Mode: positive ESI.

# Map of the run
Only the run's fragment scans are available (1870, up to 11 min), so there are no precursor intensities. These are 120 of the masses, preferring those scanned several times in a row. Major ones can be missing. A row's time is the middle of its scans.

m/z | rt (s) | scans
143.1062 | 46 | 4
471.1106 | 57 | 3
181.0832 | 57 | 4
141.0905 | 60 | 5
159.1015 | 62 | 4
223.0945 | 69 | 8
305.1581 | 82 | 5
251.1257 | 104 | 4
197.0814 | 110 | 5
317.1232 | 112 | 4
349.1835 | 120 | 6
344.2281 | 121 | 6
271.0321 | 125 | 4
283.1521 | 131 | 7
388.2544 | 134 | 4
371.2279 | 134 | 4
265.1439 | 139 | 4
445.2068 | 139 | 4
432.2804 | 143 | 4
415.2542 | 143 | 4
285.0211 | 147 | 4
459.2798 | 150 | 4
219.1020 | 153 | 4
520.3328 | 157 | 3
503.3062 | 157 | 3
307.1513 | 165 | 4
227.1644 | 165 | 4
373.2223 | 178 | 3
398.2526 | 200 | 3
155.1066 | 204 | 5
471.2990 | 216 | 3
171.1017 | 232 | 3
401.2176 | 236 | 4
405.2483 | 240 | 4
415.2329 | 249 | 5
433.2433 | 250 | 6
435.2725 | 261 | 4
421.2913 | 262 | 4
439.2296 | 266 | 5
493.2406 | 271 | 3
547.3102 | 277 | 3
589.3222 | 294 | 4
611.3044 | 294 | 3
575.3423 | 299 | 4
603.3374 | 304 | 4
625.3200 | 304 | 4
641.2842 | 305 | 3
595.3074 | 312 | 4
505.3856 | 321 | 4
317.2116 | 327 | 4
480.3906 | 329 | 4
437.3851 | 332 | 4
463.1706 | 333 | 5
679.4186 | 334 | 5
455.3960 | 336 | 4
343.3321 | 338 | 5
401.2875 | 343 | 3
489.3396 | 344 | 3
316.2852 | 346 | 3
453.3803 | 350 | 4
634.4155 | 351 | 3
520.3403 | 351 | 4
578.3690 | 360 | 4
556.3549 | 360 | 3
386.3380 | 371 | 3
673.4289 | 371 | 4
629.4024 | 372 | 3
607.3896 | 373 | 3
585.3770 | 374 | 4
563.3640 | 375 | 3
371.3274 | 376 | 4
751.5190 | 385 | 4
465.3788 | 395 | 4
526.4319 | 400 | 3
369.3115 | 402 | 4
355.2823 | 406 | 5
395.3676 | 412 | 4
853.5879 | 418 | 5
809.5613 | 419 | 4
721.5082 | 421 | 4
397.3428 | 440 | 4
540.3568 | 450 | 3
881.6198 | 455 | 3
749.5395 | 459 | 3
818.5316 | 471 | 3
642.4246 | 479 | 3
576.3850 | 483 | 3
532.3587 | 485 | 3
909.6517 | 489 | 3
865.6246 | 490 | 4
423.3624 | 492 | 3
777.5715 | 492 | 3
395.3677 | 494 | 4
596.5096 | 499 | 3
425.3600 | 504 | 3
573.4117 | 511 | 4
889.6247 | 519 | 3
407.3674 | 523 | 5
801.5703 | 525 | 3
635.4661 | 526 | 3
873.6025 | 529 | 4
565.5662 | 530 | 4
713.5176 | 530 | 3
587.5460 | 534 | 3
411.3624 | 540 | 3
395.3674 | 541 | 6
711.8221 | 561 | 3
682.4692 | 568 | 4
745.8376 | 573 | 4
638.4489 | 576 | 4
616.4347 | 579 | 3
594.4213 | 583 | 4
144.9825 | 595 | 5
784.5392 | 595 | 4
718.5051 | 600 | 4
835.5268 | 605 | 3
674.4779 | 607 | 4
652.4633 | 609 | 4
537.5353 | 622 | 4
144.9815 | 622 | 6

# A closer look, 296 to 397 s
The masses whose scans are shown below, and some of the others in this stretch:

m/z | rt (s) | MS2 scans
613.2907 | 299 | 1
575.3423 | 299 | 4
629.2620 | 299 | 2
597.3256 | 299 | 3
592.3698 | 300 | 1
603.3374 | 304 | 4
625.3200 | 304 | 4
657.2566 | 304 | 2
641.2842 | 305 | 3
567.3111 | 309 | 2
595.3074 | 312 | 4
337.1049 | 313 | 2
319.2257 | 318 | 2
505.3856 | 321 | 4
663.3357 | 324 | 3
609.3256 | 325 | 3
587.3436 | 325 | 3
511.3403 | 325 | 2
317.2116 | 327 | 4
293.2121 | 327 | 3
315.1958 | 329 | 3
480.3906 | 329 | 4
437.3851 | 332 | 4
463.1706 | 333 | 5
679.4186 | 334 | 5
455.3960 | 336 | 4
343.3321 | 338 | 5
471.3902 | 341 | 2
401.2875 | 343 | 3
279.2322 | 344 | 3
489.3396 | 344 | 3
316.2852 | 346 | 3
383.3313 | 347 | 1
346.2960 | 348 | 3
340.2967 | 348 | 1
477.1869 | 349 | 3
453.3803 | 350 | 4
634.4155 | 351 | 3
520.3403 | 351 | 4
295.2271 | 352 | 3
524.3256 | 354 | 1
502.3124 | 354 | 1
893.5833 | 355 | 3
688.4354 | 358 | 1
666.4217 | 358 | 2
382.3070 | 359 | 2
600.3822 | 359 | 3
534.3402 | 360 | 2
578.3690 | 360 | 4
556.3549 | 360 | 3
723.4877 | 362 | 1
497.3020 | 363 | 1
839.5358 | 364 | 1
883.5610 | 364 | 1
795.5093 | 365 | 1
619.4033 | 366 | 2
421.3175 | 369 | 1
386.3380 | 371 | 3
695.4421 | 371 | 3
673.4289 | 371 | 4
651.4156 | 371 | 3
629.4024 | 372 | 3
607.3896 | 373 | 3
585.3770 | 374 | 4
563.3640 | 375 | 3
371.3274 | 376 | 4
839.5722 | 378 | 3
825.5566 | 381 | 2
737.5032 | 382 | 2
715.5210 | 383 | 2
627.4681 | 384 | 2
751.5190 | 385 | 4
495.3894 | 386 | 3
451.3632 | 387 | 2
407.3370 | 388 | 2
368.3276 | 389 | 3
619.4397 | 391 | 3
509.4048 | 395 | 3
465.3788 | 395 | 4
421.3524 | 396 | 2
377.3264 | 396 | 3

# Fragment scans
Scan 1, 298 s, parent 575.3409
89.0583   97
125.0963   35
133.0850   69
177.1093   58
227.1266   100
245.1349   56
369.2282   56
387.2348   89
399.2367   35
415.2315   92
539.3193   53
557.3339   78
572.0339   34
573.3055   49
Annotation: The ion is C29H51O11+. A better scan would help confirm this.

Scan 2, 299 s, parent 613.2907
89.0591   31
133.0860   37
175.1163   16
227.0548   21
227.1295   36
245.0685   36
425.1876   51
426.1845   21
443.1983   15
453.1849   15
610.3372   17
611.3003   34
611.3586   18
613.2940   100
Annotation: Fragments with one fitting formula: 133.0860 C6H13O3+, 89.0591 C4H9O2+. Formula: undetermined. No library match.

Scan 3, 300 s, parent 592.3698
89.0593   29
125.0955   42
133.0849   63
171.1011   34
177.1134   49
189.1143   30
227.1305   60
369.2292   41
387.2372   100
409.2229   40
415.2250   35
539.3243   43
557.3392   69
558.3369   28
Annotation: The ion is C29H54NO11+. A better scan would help confirm this.

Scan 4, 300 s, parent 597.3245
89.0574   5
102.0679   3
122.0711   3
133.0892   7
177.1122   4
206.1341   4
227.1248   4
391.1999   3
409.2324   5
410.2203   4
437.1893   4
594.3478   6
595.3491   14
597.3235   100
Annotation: The ion is C29H50NaO11+. A better scan would help confirm this.

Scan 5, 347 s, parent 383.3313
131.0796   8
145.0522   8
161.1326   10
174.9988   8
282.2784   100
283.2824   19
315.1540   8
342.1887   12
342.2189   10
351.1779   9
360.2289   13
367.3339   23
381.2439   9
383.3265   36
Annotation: Fragments with one fitting formula: 161.1326 C12H17+. Formula: undetermined. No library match.

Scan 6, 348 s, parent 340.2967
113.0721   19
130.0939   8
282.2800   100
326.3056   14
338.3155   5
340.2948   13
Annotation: Tentative composition C19H38N3O2+. A better scan would help confirm this.

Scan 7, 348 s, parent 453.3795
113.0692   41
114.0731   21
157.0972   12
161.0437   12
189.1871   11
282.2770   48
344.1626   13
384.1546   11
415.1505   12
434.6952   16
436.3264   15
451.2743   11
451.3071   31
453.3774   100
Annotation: Fragments with one fitting formula: 157.0972 C7H13N2O2+. Formula: undetermined. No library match.

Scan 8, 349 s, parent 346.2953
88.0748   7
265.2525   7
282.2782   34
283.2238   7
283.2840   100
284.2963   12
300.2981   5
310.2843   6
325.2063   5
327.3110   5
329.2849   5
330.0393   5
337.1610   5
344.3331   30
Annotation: Tentative composition C19H40NO4+.

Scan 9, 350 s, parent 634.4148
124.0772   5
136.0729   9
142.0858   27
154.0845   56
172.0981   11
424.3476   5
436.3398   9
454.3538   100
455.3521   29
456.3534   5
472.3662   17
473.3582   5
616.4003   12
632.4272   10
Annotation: Tentative composition C31H57N5NaO7+. Another ion of the same compound would help confirm this.
Fragment ions:
136.0729 = C6H11NNaO+
142.0858 = C7H12NO2+
424.3476 = C19H46N5O5+

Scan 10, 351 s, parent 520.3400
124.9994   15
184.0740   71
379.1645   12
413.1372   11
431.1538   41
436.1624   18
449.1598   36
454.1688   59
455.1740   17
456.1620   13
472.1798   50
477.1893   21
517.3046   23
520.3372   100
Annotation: Lipid: LPC 18:2 (C26H50NO7P, [M+H]+).
Fragment ions:
124.9994 = C2H6O4P+
184.0740 = C5H15NO4P+
520.3372 = C26H51NO7P+ (precursor)

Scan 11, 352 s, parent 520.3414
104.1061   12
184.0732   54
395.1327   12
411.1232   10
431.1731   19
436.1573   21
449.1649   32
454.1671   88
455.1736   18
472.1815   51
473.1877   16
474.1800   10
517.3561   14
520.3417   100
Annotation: Lipid: LPC 18:2 (C26H50NO7P, [M+H]+). The chain is known only by its carbons and double bonds.
Fragment ions:
104.1061 = C5H14NO+
184.0732 = C5H15NO4P+
520.3417 = C26H51NO7P+ (precursor)

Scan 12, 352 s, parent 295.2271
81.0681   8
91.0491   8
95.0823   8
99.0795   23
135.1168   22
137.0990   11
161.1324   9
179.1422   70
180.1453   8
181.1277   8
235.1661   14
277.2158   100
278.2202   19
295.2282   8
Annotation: Likely formula C18H30O3 ([M+H]+, ion C18H31O3+).
Fragment ions:
99.0795 = C6H11O+
135.1168 = C10H15+
161.1324 = C12H17+
179.1422 = C12H19O+
277.2158 = C18H29O2+
295.2282 = C18H31O3+ (precursor)

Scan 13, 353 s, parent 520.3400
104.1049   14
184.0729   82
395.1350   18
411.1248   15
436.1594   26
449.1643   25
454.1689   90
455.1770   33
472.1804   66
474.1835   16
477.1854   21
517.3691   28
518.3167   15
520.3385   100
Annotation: Tentative composition C26H51NO7P+. Some main peaks are unassigned, so the spectrum may be mixed.

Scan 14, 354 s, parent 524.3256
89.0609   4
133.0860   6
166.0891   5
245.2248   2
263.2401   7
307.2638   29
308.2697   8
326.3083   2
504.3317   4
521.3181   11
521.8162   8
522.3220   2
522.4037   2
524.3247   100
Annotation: Fragments with one fitting formula: 133.0860 C6H13O3+. Formula: undetermined. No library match.

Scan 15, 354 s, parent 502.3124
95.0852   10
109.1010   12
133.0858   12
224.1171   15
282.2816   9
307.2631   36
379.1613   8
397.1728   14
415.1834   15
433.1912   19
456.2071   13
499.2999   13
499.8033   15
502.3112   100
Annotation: Tentative composition C27H45NNaO6+. A better scan would help confirm this.

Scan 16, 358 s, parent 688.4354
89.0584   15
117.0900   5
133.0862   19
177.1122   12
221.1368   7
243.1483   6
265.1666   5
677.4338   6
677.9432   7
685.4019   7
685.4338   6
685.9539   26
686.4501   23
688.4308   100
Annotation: Fragments with one fitting formula: 133.0862 C6H13O3+. Formula: undetermined. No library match.

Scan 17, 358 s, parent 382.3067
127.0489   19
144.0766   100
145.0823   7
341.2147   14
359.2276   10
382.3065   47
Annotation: Tentative composition C21H40N3O3+. A better scan would help confirm this.
Fragment ions:
144.0766 = C5H10N3O2+
382.3065 = C21H40N3O3+ (precursor)

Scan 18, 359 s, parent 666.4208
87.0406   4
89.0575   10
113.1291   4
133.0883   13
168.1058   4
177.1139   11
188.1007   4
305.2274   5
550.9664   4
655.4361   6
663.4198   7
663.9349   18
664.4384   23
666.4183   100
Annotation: Formula: undetermined. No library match.

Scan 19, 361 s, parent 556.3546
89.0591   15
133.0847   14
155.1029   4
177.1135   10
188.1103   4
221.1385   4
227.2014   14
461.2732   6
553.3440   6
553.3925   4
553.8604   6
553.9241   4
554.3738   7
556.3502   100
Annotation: Fragments with one fitting formula: 89.0591 C4H9O2+. Formula: undetermined. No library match.

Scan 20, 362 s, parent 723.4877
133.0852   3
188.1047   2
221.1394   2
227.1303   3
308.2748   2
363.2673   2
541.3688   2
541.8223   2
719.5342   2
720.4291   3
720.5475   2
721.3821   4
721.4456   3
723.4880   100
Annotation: Tentative composition C35H72NaO13+. Another ion of the same compound would help confirm this.

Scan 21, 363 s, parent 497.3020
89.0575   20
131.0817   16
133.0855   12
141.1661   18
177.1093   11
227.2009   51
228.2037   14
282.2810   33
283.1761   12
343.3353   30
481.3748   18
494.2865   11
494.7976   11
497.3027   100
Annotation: Fragments with one fitting formula: 133.0855 C6H13O3+, 131.0817 C5H11N2O2+. Formula: undetermined. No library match.

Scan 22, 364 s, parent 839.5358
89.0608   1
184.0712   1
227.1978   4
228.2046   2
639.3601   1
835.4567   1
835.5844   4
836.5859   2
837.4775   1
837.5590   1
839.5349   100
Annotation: Tentative composition C40H80NaO16+. Another ion of the same compound would help confirm this.

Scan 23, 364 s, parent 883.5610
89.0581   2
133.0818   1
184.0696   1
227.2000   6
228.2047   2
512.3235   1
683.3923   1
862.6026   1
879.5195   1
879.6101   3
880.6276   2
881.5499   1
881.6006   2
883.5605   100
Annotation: The ion is C42H84NaO17+. Another ion of the same compound would help confirm this.

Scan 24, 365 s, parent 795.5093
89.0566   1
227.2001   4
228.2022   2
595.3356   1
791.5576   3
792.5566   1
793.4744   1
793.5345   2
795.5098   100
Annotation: Tentative composition C38H76NaO15+. Another ion of the same compound would help confirm this.

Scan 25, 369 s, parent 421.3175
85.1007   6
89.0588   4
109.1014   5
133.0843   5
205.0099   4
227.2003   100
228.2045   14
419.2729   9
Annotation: Fragments with one fitting formula: 85.1007 C6H13+. Ranked ion formulas (unconfirmed): C23H41N4O3+, score 0.19; C22H45O7+, score 0.10. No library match.

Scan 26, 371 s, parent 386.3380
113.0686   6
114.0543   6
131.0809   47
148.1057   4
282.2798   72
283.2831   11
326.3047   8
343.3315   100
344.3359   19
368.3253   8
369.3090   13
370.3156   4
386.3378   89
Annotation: Likely formula C21H43N3O3 ([M+H]+, ion C21H44N3O3+).
Fragment ions:
114.0543 = C5H8NO2+
131.0809 = C5H11N2O2+
282.2798 = C18H36NO+
326.3047 = C20H40NO2+
343.3315 = C20H43N2O2+
368.3253 = C21H42N3O2+
369.3090 = C21H41N2O3+
386.3378 = C21H44N3O3+ (precursor)
Possible structures for C21H43N3O3 [M+H]+ (probability):
0.21 CCCCCCCCCCCCCCCC(=O)NCCN(CCO)C(N)=O (in silico)
0.79 not listed

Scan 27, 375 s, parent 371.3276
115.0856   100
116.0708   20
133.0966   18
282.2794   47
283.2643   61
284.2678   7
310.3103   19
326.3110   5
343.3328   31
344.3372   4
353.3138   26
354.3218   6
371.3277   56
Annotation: The ion is C21H43N2O3+.
Fragment ions:
115.0856 = C5H11N2O+
116.0708 = C5H10NO2+
133.0966 = C5H13N2O2+
282.2794 = C18H36NO+
310.3103 = C20H40NO+
343.3328 = C20H43N2O2+
371.3277 = C21H43N2O3+ (precursor)

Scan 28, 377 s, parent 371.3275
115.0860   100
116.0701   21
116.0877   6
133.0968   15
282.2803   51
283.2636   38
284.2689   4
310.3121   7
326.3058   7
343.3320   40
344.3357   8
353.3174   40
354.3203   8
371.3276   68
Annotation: The ion is C21H43N2O3+.
Fragment ions:
115.0860 = C5H11N2O+
116.0701 = C5H10NO2+
133.0968 = C5H13N2O2+
283.2636 = C18H35O2+
326.3058 = C20H40NO2+
343.3320 = C20H43N2O2+
371.3276 = C21H43N2O3+ (precursor)

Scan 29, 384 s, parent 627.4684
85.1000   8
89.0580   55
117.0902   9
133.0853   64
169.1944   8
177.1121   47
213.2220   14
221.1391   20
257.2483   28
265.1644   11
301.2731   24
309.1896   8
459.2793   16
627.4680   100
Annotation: Likely formula C32H66O11 ([M+H]+, ion C32H67O11+). Class: Organooxygen compounds.
Fragment ions:
117.0902 = C6H13O2+
133.0853 = C6H13O3+
169.1944 = C12H25+
265.1644 = C12H25O6+
301.2731 = C18H37O3+
309.1896 = C14H29O7+
459.2793 = C20H43O11+
627.4680 = C32H67O11+ (precursor)
Possible structures for C32H66O11 [M+H]+ (probability):
0.46 CCCCCCCCCCCCOCCOCCOCCOCCOCCOCCOCCOCCOCCOCCO
0.54 not listed

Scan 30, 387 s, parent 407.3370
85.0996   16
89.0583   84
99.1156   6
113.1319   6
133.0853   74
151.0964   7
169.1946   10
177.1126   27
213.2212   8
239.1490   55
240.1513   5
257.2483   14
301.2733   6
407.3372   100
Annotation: C22H46O6, seen as [M+H]+. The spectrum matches Laureth-5, C(COCCOCCOCCO)OCCOCCCCCCCCCCCC (MSI level 2). Chain isomers are possible.
Fragment ions:
113.1319 = C8H17+
151.0964 = C6H15O4+
169.1946 = C12H25+
239.1490 = C10H23O6+
407.3372 = C22H47O6+ (precursor)

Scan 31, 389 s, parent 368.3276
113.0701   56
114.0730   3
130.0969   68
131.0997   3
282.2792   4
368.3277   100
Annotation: Likely formula C21H41N3O2 ([M+H]+, ion C21H42N3O2+).
Fragment ions:
113.0701 = C5H9N2O+
130.0969 = C5H12N3O+
282.2792 = C18H36NO+
368.3277 = C21H42N3O2+ (precursor)
Possible structures for C21H41N3O2 [M+H]+ (probability):
0.24 CCCCCCCCCCCCCCCC(=O)NCCN1CCNC1=O (in silico)
0.76 not listed

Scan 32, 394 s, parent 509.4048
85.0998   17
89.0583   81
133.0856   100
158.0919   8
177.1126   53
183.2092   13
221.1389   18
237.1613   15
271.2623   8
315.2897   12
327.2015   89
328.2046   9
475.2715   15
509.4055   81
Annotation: Likely formula C27H56O8 ([M+H]+, ion C27H57O8+).
Fragment ions:
271.2623 = C17H35O2+
315.2897 = C19H39O3+
327.2015 = C14H31O8+
509.4055 = C27H57O8+ (precursor)
Possible structures for C27H56O8 [M+H]+ (probability):
0.27 CCCCCCCCCCCCCOCCOCCOCCOCCOCCOCCOCCO
0.11 CC(C)CCCCCCCCCCOCCOCCOCCOCCOCCOCCOCCO
0.62 not listed

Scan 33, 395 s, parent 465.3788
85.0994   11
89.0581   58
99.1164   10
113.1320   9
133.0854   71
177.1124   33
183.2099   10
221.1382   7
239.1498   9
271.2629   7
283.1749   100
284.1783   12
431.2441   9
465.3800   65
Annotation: Likely formula C25H52O7 ([M+H]+, ion C25H53O7+).
Fragment ions:
99.1164 = C7H15+
113.1320 = C8H17+
183.2099 = C13H27+
271.2629 = C17H35O2+
283.1749 = C12H27O7+
465.3800 = C25H53O7+ (precursor)
Possible structures for C25H52O7 [M+H]+ (probability):
0.34 CCCCCCCCCCCCCOCCOCCOCCOCCOCCOCCO
0.13 CC(C)CCCCCCCCCCOCCOCCOCCOCCOCCOCCO
0.53 not listed

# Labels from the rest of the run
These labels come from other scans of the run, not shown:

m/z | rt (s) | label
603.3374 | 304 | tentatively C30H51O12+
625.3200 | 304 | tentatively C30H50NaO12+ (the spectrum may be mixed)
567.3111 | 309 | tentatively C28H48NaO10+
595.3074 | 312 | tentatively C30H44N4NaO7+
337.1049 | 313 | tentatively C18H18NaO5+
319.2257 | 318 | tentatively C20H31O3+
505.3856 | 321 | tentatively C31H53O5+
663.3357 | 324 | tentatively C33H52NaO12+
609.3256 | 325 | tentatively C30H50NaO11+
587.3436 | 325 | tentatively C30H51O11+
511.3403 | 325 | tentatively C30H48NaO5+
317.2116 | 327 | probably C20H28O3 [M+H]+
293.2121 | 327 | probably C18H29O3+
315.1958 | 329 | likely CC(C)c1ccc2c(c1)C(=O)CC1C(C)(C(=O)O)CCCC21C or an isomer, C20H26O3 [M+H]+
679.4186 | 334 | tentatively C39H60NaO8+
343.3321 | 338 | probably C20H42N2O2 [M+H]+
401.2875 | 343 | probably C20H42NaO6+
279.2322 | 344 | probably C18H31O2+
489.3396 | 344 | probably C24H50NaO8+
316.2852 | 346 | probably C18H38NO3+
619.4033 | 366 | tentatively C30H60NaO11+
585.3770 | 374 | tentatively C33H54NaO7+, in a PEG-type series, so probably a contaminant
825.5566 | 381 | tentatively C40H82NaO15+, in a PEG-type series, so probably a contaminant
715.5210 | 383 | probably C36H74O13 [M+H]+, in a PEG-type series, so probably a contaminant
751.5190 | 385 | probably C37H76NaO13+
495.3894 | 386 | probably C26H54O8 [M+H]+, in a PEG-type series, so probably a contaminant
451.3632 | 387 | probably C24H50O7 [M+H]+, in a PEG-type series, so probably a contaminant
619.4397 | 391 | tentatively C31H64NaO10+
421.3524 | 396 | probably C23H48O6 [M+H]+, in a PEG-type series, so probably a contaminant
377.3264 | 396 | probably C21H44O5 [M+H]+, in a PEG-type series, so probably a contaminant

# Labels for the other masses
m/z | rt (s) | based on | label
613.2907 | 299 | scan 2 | unknown
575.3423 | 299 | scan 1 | probably C29H51O11+
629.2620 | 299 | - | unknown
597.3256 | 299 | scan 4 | probably C29H50NaO11+
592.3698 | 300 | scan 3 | probably C29H54NO11+
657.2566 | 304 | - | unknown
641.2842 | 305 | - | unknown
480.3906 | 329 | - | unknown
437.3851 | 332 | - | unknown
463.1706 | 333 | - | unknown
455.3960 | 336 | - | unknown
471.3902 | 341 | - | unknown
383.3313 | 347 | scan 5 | unknown
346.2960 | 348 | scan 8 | tentatively C19H40NO4+
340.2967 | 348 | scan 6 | tentatively C19H38N3O2+
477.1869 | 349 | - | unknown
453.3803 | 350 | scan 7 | unknown
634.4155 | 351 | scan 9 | tentatively C31H57N5NaO7+
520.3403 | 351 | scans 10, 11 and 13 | LPC 18:2, C26H50NO7P [M+H]+
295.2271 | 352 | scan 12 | probably C18H30O3 [M+H]+
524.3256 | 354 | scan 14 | unknown
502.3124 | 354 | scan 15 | tentatively C27H45NNaO6+
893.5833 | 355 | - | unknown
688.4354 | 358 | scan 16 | unknown
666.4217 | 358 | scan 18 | unknown
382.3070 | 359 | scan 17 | tentatively C21H40N3O3+
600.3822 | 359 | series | likely a PEG-type polymer or detergent, in a series with steps of C2H4O
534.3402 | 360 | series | likely a PEG-type polymer or detergent, in a series with steps of C2H4O
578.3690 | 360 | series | likely a PEG-type polymer or detergent, in a series with steps of C2H4O
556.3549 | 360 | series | likely a PEG-type polymer or detergent, in a series with steps of C2H4O
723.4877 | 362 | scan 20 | tentatively C35H72NaO13+
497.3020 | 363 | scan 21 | unknown
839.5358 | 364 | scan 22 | tentatively C40H80NaO16+
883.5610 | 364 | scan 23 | probably C42H84NaO17+
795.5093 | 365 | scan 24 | tentatively C38H76NaO15+
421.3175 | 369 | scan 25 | unknown
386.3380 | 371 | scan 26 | probably C21H43N3O3 [M+H]+
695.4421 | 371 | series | likely a PEG-type polymer or detergent, in a series with steps of C2H4O
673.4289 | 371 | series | likely a PEG-type polymer or detergent, in a series with steps of C2H4O
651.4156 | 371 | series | likely a PEG-type polymer or detergent, in a series with steps of C2H4O
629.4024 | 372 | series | likely a PEG-type polymer or detergent, in a series with steps of C2H4O
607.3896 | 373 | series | likely a PEG-type polymer or detergent, in a series with steps of C2H4O
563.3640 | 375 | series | likely a PEG-type polymer or detergent, in a series with steps of C2H4O
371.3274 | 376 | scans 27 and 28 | C21H43N2O3+
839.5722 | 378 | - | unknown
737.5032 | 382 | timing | probably [M+Na]+ of the molecule that gives 715.5210 (C36H74O13), in a PEG-type series, so probably a contaminant
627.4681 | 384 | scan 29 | probably C32H66O11 [M+H]+, in a PEG-type series, so probably a contaminant
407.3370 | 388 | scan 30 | putatively Laureth-5 or an isomer, C22H46O6 [M+H]+, usually a lab contaminant
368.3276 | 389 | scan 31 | probably C21H41N3O2 [M+H]+
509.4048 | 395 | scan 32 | probably C27H56O8 [M+H]+, in a PEG-type series, so probably a contaminant
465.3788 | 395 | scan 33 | probably C25H52O7 [M+H]+, in a PEG-type series, so probably a contaminant

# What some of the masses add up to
- At 383 s, 2 masses probably come from one molecule, C36H74O13, in a PEG-type series, so probably a contaminant: 715.5210 [M+H]+ and 737.5032 [M+Na]+.